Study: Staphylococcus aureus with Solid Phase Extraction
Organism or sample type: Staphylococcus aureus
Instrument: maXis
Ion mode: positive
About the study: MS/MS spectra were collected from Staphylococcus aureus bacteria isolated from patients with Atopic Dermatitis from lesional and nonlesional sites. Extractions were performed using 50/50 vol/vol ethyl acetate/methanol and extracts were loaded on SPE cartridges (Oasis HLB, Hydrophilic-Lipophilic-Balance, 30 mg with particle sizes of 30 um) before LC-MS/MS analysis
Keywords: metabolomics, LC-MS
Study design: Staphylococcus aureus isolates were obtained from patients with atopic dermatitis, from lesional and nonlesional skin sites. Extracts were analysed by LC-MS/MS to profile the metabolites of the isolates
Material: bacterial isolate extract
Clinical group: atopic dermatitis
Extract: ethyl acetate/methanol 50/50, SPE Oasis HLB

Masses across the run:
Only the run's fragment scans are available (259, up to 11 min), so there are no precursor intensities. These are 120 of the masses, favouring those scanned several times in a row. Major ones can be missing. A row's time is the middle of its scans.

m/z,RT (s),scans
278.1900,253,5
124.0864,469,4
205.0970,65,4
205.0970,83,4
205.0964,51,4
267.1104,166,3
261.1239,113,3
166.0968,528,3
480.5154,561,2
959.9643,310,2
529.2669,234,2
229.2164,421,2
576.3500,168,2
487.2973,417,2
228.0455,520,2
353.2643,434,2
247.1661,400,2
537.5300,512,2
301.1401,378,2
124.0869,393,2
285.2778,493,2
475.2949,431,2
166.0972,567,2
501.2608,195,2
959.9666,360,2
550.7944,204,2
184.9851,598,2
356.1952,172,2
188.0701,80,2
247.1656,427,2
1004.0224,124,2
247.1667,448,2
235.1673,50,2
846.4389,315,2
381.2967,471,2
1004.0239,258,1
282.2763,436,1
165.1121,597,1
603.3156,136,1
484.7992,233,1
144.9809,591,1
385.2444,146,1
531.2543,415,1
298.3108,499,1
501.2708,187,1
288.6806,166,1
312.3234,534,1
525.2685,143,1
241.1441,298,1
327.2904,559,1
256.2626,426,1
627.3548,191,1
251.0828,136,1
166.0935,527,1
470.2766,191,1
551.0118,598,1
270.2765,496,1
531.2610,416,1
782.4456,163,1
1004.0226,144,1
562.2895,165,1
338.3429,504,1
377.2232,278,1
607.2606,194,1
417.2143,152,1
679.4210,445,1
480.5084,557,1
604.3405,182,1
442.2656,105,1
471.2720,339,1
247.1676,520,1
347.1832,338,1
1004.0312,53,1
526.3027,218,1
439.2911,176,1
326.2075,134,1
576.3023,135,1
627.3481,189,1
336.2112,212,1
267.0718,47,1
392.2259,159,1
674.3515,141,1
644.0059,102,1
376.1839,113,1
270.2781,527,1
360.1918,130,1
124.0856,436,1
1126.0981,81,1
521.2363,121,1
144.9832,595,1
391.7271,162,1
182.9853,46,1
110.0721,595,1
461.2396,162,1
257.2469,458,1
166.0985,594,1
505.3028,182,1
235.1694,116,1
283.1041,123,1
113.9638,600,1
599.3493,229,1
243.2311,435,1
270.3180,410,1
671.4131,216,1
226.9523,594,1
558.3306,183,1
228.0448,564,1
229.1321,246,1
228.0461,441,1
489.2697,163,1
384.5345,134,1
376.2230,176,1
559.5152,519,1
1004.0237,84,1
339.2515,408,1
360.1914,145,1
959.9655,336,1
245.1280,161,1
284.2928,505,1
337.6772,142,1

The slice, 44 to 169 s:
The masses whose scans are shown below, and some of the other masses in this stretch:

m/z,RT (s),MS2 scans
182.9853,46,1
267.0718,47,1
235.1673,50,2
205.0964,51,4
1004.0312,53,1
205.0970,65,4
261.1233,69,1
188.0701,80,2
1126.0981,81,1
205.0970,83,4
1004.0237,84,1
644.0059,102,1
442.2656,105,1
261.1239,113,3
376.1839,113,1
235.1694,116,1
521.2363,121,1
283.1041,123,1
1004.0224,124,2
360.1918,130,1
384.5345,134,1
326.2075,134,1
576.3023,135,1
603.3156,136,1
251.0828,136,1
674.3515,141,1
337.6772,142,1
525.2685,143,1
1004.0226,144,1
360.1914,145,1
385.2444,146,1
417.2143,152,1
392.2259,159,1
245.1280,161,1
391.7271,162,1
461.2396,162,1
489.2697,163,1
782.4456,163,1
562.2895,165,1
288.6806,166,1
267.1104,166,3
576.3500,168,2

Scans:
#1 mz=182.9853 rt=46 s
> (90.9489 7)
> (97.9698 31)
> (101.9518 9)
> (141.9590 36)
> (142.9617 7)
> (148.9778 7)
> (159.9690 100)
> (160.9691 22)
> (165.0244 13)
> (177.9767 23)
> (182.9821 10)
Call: Reads as inorganic or metal-containing ion. Confidence 0.80.

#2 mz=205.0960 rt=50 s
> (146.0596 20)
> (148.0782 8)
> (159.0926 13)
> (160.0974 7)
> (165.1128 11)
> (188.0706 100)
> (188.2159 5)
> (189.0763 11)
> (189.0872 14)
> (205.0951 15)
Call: [M+H]+ of C11H12N2O2, probably Tryptophan, NC(Cc1c[nH]c2ccccc12)C(=O)O. Confidence 0.80. Class: Indoles and derivatives.
Structure candidates for C11H12N2O2 [M+H]+, most likely first:
  80% Tryptophan, NC(Cc1c[nH]c2ccccc12)C(=O)O
  20% not listed
Assigned peaks:
  146.0596 C9H8NO+ (C2H5NO lost)
  159.0926 C10H11N2+ tryptophan immonium
  188.0706 C11H10NO2+ (NH3 lost)
  205.0951 C11H13N2O2+ precursor

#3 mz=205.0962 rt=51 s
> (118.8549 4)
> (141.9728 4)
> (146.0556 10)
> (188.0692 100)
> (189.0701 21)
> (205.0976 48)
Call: C11H12N2O2, seen as [M+H]+; assigned to Tryptophan, NC(Cc1c[nH]c2ccccc12)C(=O)O. Confidence 0.96. Class: Indoles and derivatives.
Structure candidates for C11H12N2O2 [M+H]+, most likely first:
  96% Tryptophan, NC(Cc1c[nH]c2ccccc12)C(=O)O
  4% not listed
Assigned peaks:
  188.0692 C11H10NO2+ (NH3 lost)
  205.0976 C11H13N2O2+ precursor

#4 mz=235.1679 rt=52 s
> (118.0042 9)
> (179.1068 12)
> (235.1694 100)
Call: Ion formula C15H23O2+; adduct and structure open. This scan alone may not settle the call. Confidence 0.91.
Assigned peaks:
  179.1068 C11H15O2+ (C4H8 lost)
  235.1694 C15H23O2+ precursor

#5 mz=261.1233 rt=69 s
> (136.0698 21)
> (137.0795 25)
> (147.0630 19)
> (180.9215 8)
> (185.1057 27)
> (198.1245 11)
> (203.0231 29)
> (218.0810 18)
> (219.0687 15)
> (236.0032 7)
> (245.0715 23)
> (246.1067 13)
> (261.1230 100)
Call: Ion formula C14H17N2O3+; adduct and structure open. This scan alone may not settle the call.

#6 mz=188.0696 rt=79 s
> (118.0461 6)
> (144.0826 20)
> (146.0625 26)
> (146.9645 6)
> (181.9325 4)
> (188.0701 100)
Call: Ion formula C11H10NO2+; adduct and structure open. This scan alone may not settle the call.

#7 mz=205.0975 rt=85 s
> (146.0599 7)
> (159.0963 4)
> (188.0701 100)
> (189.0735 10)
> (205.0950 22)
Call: Tryptophan, C11H12N2O2, [M+H]+, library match (level 2). SMILES NC(Cc1c[nH]c2ccccc12)C(=O)O The isomer O=C(O)CNCc1c[nH]c2ccccc12 fits about as well. (Organoheterocyclic compounds > Indoles and derivatives).
Assigned peaks:
  146.0599 C9H8NO+ (C2H5NO lost)
  188.0701 C11H10NO2+ (NH3 lost)
  205.0950 C11H13N2O2+ precursor

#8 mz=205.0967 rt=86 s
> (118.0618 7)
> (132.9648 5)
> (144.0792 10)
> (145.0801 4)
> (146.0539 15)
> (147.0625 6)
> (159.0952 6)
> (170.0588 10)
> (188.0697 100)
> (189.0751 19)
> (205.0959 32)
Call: C11H12N2O2, seen as [M+H]+; assigned to Tryptophan, NC(Cc1c[nH]c2ccccc12)C(=O)O. Confidence 0.91.
Structure candidates for C11H12N2O2 [M+H]+, most likely first:
  91% Tryptophan, NC(Cc1c[nH]c2ccccc12)C(=O)O
  9% not listed
Assigned peaks:
  144.0792 C10H10N+ (CH3NO2 lost)
  170.0588 C11H8NO+ (H2O + NH3 lost)
  188.0697 C11H10NO2+ (NH3 lost)
  205.0959 C11H13N2O2+ precursor

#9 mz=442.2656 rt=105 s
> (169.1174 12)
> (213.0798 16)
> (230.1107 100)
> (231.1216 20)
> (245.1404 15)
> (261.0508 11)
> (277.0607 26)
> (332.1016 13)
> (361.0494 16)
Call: Ion C20H36N5O6+, likely [M+H]+ of C20H35N5O6; structure open. This scan alone may not settle the call. Confidence 0.75.
Structure candidates for C20H35N5O6 [M+H]+, most likely first:
  8% CCC(C)C(N)C(=O)NC(C(=O)N1CCCC1C(=O)NC(CC(N)=O)C(=O)O)C(C)C (in silico)
  4% CC(C)CC(N)C(=O)NC(C(=O)N1CCCC1C(=O)NC(CC(N)=O)C(=O)O)C(C)C (in silico)
  88% not listed
Assigned peaks:
  213.0798 C4H13N4O6+

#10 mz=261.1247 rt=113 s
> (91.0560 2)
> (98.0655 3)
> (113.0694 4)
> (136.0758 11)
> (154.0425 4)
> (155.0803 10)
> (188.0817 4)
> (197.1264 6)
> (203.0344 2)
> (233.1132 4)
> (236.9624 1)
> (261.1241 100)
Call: Tentatively cyclo(tyrosyl-prolyl), O=C1NC(Cc2ccc(O)cc2)C(=O)N2CCCC12 or a related isomer (C14H16N2O3, [M+H]+). This scan alone may not settle the call. Confidence 0.54.
Structure candidates for C14H16N2O3 [M+H]+, most likely first:
  31% cyclo(tyrosyl-prolyl), O=C1NC(Cc2ccc(O)cc2)C(=O)N2CCCC12
  69% not listed
Assigned peaks:
  113.0694 C5H9N2O+
  136.0758 C8H10NO+
  155.0803 C7H11N2O2+
  261.1241 C14H17N2O3+ precursor

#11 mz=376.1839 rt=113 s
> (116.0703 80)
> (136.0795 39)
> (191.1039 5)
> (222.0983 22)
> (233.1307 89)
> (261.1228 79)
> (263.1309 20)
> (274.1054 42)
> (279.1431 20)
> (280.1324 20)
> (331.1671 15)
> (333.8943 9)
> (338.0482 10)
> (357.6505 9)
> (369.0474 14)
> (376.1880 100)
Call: Tentatively Pro-Tyr-Pro, O=C(NC(Cc1ccc(O)cc1)C(=O)N1CCCC1C(=O)O)C1CCCN1 or a related isomer (C19H25N3O5, [M+H]+). This scan alone may not settle the call. Confidence 0.69.
Assigned peaks:
  116.0703 C5H10NO2+
  233.1307 C18H17+
  261.1228 C14H17N2O3+
  274.1054 C15H16NO4+
  280.1324 C18H18NO2+
  331.1671 C18H23N2O4+ (CH3NO lost)
  376.1880 C19H26N3O5+ precursor

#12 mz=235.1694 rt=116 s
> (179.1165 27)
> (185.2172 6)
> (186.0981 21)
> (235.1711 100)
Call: Ion formula C15H23O2+; adduct and structure open. This scan alone may not settle the call.

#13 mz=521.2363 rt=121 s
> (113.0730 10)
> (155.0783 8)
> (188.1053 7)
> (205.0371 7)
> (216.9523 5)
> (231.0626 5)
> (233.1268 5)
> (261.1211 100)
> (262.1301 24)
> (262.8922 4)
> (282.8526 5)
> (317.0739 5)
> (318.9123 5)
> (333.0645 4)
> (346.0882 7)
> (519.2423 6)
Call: Ion formula C28H33N4O6+; adduct and structure open. Confidence 1.00. Class: Carboxylic acids and derivatives.
Assigned peaks:
  188.1053 C12H14NO+
  233.1268 C13H17N2O2+
  317.0739 C15H13N2O6+

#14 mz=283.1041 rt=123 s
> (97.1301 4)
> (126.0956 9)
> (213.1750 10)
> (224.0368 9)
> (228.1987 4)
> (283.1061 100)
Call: Ion formula probably C14H16N2NaO3+. This ion alone may not settle the call.

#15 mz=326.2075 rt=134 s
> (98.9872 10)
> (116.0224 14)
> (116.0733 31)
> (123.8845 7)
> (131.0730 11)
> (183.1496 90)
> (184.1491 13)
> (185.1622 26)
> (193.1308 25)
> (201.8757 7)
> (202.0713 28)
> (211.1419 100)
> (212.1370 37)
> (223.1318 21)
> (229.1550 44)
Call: Ion C16H28N3O4+, likely [M+H]+ of C16H27N3O4; structure open. This scan alone may not settle the call. Confidence 0.72.
Structure candidates for C16H27N3O4 [M+H]+, most likely first:
  19% Pro-Leu-Pro, CC(C)CC(NC(=O)C1CCCN1)C(=O)N1CCCC1C(=O)O
  12% Pro-Ile-Pro, CCC(C)C(NC(=O)C1CCCN1)C(=O)N1CCCC1C(=O)O
  3% CC(C)C(NC(=O)C1CCN(C(=O)C2CCCN2)CC1)C(=O)O
  66% not listed
Assigned peaks:
  183.1496 C10H19N2O+
  185.1622 C10H21N2O+
  211.1419 C11H19N2O2+
  212.1370 C10H18N3O2+
  223.1318 C13H19O3+
  229.1550 C11H21N2O3+ (C5H7NO lost)

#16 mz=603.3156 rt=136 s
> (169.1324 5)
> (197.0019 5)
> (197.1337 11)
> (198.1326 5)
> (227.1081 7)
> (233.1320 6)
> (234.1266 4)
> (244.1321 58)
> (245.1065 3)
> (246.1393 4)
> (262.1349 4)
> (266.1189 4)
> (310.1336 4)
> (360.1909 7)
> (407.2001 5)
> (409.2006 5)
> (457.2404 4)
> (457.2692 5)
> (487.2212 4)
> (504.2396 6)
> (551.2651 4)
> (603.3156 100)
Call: Tentatively CC(C)C(N)C(=O)N1CCCC1C(=O)NC(Cc1ccc(O)cc1)C(=O)N1CCCC1C(=O)NC(CCC(N)=O)C(=O)O or a related isomer (C29H42N6O8, [M+H]+). This scan alone may not settle the call. Confidence 0.59.
Assigned peaks:
  169.1324 C9H17N2O+
  198.1326 C8H16N5O+
  233.1320 C18H17+
  234.1266 C17H16N+
  244.1321 C15H18NO2+
  262.1349 C17H16N3+
  266.1189 C17H16NO2+
  407.2001 C18H27N6O5+
  487.2212 C24H31N4O7+
  504.2396 C24H34N5O7+ (C5H9NO lost)
  551.2651 C28H35N6O6+
  603.3156 C29H43N6O8+ precursor

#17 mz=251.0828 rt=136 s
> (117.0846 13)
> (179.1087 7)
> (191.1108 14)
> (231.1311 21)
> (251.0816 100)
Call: Ion formula C10H16N2NaO2S+; adduct and structure open. This ion alone may not settle the call.

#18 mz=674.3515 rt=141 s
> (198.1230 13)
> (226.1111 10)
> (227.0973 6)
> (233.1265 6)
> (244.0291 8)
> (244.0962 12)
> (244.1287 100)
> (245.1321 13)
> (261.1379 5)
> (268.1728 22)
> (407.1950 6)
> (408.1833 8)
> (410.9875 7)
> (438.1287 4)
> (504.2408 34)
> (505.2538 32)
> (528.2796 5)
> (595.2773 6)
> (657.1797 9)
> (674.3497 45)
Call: Ion C32H48N7O9+, likely [M+H]+ of C32H47N7O9; structure open. This scan alone may not settle the call. Confidence 0.81.
Structure candidates for C32H47N7O9 [M+H]+, most likely first:
  29% CC(N)C(=O)NC(C(=O)N1CCCC1C(=O)NC(Cc1ccc(O)cc1)C(=O)N1CCCC1C(=O)NC(CCC(N)=O)C(=O)O)C(C)C
  71% not listed
Assigned peaks:
  198.1230 C9H16N3O2+
  227.0973 C5H15N4O6+
  233.1265 C13H17N2O2+
  244.0962 C14H14NO3+
  261.1379 C18H17N2+
  595.2773 C31H39N4O8+
  674.3497 C32H48N7O9+ precursor

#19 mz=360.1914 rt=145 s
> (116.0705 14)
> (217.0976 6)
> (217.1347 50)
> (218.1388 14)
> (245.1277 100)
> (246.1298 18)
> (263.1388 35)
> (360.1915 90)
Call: Likely Pro-Phe-Pro, O=C(NC(Cc1ccccc1)C(=O)N1CCCC1C(=O)O)C1CCCN1 or a close isomer (C19H25N3O4, [M+H]+). Confidence 0.71. Class: Polypeptides.
Assigned peaks:
  116.0705 C5H10NO2+
  217.0976 C12H13N2O2+
  217.1347 C13H17N2O+
  245.1277 C14H17N2O2+
  263.1388 C14H19N2O3+ (C5H7NO lost)
  360.1915 C19H26N3O4+ precursor

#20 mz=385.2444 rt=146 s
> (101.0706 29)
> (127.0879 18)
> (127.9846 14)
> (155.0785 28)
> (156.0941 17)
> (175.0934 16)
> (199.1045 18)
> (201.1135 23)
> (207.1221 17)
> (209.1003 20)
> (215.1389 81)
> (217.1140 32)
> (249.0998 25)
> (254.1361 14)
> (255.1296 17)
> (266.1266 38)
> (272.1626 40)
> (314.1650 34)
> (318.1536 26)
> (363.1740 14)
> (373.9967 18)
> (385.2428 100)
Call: Ion formula probably C18H33N4O5+. This scan alone may not settle the call. Confidence 0.79.
Assigned peaks:
  101.0706 C4H9N2O+
  127.0879 C6H11N2O+
  199.1045 C4H15N4O5+
  215.1389 C10H19N2O3+
  254.1361 C13H20NO4+
  385.2428 C18H33N4O5+ precursor

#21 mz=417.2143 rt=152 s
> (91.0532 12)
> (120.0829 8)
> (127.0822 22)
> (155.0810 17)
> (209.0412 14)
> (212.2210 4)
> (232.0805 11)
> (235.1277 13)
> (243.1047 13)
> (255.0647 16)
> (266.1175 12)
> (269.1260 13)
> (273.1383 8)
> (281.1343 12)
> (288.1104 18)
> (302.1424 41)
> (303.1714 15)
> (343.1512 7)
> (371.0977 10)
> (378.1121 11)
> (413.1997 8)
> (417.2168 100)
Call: Ion C21H29N4O5+, likely [M+H]+ of C21H28N4O5; structure open. Confidence 0.91. Class: Polypeptides. This scan alone may not settle the call.
Structure candidates for C21H28N4O5 [M+H]+, most likely first:
  14% NCC(=O)N1CCCC1C(=O)NC(Cc1ccccc1)C(=O)N1CCCC1C(=O)O (in silico)
  86% not listed
Assigned peaks:
  91.0532 C7H7+
  155.0810 C7H11N2O2+
  235.1277 C9H19N2O5+
  255.0647 C15H11O4+
  266.1175 C17H16NO2+
  273.1383 C19H17N2+
  281.1343 C15H21O5+
  288.1104 C18H14N3O+
  303.1714 C17H23N2O3+

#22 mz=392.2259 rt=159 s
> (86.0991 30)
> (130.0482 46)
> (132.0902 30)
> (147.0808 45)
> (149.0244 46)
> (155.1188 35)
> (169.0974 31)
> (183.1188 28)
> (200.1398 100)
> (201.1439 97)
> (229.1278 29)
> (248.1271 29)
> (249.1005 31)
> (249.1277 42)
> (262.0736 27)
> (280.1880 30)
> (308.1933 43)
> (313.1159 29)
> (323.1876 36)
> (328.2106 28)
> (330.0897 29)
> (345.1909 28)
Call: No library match. No confident formula. Neutral losses: CH2O2 + H2O to 328.2106. Low-mass fragments fit 155.1188 C8H15N2O+.

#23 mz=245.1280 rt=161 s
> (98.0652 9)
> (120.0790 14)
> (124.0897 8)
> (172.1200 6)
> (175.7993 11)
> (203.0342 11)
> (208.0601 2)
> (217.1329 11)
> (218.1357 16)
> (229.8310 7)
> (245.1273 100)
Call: Ion formula probably C14H17N2O2+.

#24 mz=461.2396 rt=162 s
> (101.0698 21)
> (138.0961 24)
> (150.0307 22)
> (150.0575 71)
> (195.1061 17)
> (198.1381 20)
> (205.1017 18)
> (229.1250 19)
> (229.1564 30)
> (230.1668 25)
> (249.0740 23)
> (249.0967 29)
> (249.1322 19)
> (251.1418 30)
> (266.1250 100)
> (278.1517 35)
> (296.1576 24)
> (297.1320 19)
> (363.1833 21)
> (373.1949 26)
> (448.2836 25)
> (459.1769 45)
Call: Ion C20H37N4O6S+, likely [M+H]+ of C20H36N4O6S; structure open. Confidence 0.84. Class: Carboxylic acids and derivatives. This scan alone may not settle the call.
Structure candidates for C20H36N4O6S [M+H]+, most likely first:
  10% CCC(C)C(NC(=O)C1CCCN1C(=O)C(CCSC)NC(=O)C(N)C(C)O)C(=O)O (in silico)
  5% CSCCC(NC(=O)C(N)C(C)O)C(=O)N1CCCC1C(=O)NC(CC(C)C)C(=O)O (in silico)
  85% not listed
Assigned peaks:
  101.0698 C4H9N2O+
  150.0575 C5H12NO2S+
  229.1250 C12H21O2S+
  249.0967 C11H13N4O3+
  296.1576 C14H22N3O4+

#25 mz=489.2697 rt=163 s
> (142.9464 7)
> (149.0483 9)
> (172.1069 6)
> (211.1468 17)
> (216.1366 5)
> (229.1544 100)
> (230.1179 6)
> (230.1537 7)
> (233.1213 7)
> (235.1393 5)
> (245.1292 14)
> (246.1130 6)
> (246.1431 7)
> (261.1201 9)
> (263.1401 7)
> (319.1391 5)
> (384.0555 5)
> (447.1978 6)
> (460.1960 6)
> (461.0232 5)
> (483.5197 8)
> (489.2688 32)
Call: Tentatively CC(C)CC(N)C(=O)N1CCCC1C(=O)NC(Cc1ccc(O)cc1)C(=O)N1CCCC1C(=O)O or a related isomer (C25H36N4O6, [M+H]+). Confidence 0.52. Class: Polypeptides. This scan alone may not settle the call.
Structure candidates for C25H36N4O6 [M+H]+, most likely first:
  30% CC(C)CC(N)C(=O)N1CCCC1C(=O)NC(Cc1ccc(O)cc1)C(=O)N1CCCC1C(=O)O
  5% CCC(C)C(N)C(=O)N1CCCC1C(=O)NC(Cc1ccc(O)cc1)C(=O)N1CCCC1C(=O)O (in silico)
  65% not listed
Assigned peaks:
  172.1069 C7H14N3O2+
  211.1468 C16H19+
  216.1366 C14H18NO+
  229.1544 C11H21N2O3+
  230.1179 C14H16NO2+
  230.1537 C15H20NO+
  233.1213 C8H17N4O4+
  235.1393 C8H19N4O4+
  246.1130 C14H16NO3+
  246.1431 C10H20N3O4+
  319.1391 C15H19N4O4+
  489.2688 C25H37N4O6+ precursor

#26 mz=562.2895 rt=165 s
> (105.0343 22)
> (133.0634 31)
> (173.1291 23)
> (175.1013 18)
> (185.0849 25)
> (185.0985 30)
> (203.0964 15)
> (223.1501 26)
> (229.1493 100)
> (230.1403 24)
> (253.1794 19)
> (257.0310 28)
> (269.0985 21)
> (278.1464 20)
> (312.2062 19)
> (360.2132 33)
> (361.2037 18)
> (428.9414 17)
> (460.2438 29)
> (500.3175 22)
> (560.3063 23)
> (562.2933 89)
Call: Ion C24H44N5O8S+, likely [M+H]+ of C24H43N5O8S; structure open. This scan alone may not settle the call. Confidence 0.84.
Assigned peaks:
  105.0343 C7H5O+
  133.0634 C9H9O+
  173.1291 C8H17N2O2+
  175.1013 C6H15N4S+
  185.0849 C7H13N4S+
  185.0985 C10H17OS+
  203.0964 C7H15N4OS+
  223.1501 C14H23S+
  253.1794 C15H25O3+
  562.2933 C24H44N5O8S+ precursor

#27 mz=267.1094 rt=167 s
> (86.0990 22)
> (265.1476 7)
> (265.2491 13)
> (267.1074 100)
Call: Ion formula C14H16N2NaO2+; adduct and structure open. This ion alone may not settle the call.

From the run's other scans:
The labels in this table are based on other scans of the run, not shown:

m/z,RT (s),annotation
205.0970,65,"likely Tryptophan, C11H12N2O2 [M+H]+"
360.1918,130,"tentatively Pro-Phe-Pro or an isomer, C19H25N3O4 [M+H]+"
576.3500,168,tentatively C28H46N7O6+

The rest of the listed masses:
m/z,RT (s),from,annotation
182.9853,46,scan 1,probably an inorganic or metal-containing ion
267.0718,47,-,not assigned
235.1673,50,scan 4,probably C15H23O2+
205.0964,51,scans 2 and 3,"likely Tryptophan, C11H12N2O2 [M+H]+"
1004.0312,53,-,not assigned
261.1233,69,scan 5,probably C14H17N2O3+
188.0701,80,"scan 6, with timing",probably [M+H-NH3]+ of the molecule that gives 205.0970 (putatively Tryptophan or an isomer)
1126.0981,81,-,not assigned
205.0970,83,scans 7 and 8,"putatively Tryptophan or an isomer, C11H12N2O2 [M+H]+"
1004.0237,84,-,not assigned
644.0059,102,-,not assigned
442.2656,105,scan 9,probably C20H35N5O6 [M+H]+
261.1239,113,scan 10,"tentatively cyclo(tyrosyl-prolyl) or an isomer, C14H16N2O3 [M+H]+"
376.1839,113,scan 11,"tentatively Pro-Tyr-Pro or an isomer, C19H25N3O5 [M+H]+"
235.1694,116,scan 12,probably C15H23O2+
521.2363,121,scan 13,C28H33N4O6+
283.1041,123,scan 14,tentatively C14H16N2NaO3+
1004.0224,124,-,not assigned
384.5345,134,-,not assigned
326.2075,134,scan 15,probably C16H27N3O4 [M+H]+
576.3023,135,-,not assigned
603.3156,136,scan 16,"tentatively CC(C)C(N)C(=O)N1CCCC1C(=O)NC(Cc1ccc(O)cc1)C(=O)N1CCCC1C(=O)NC(CCC(N)=O)C(=O)O or an isomer, C29H42N6O8 [M+H]+"
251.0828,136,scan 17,probably C10H16N2NaO2S+
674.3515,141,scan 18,probably C32H47N7O9 [M+H]+
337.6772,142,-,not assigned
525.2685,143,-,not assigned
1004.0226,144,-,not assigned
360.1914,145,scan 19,"likely Pro-Phe-Pro or an isomer, C19H25N3O4 [M+H]+"
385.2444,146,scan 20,tentatively C18H33N4O5+
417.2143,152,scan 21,probably C21H28N4O5 [M+H]+
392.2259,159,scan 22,not assigned
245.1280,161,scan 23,tentatively C14H17N2O2+
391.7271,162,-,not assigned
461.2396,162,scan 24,probably C20H36N4O6S [M+H]+
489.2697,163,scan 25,"tentatively CC(C)CC(N)C(=O)N1CCCC1C(=O)NC(Cc1ccc(O)cc1)C(=O)N1CCCC1C(=O)O or an isomer, C25H36N4O6 [M+H]+"
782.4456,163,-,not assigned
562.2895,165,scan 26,probably C24H43N5O8S [M+H]+
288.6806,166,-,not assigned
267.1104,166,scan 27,probably C14H16N2NaO2+

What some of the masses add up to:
- At 83 s, 2 masses probably come from one molecule, putatively Tryptophan or an isomer (C11H12N2O2): 205.0970 [M+H]+ and 188.0701 [M+H-NH3]+.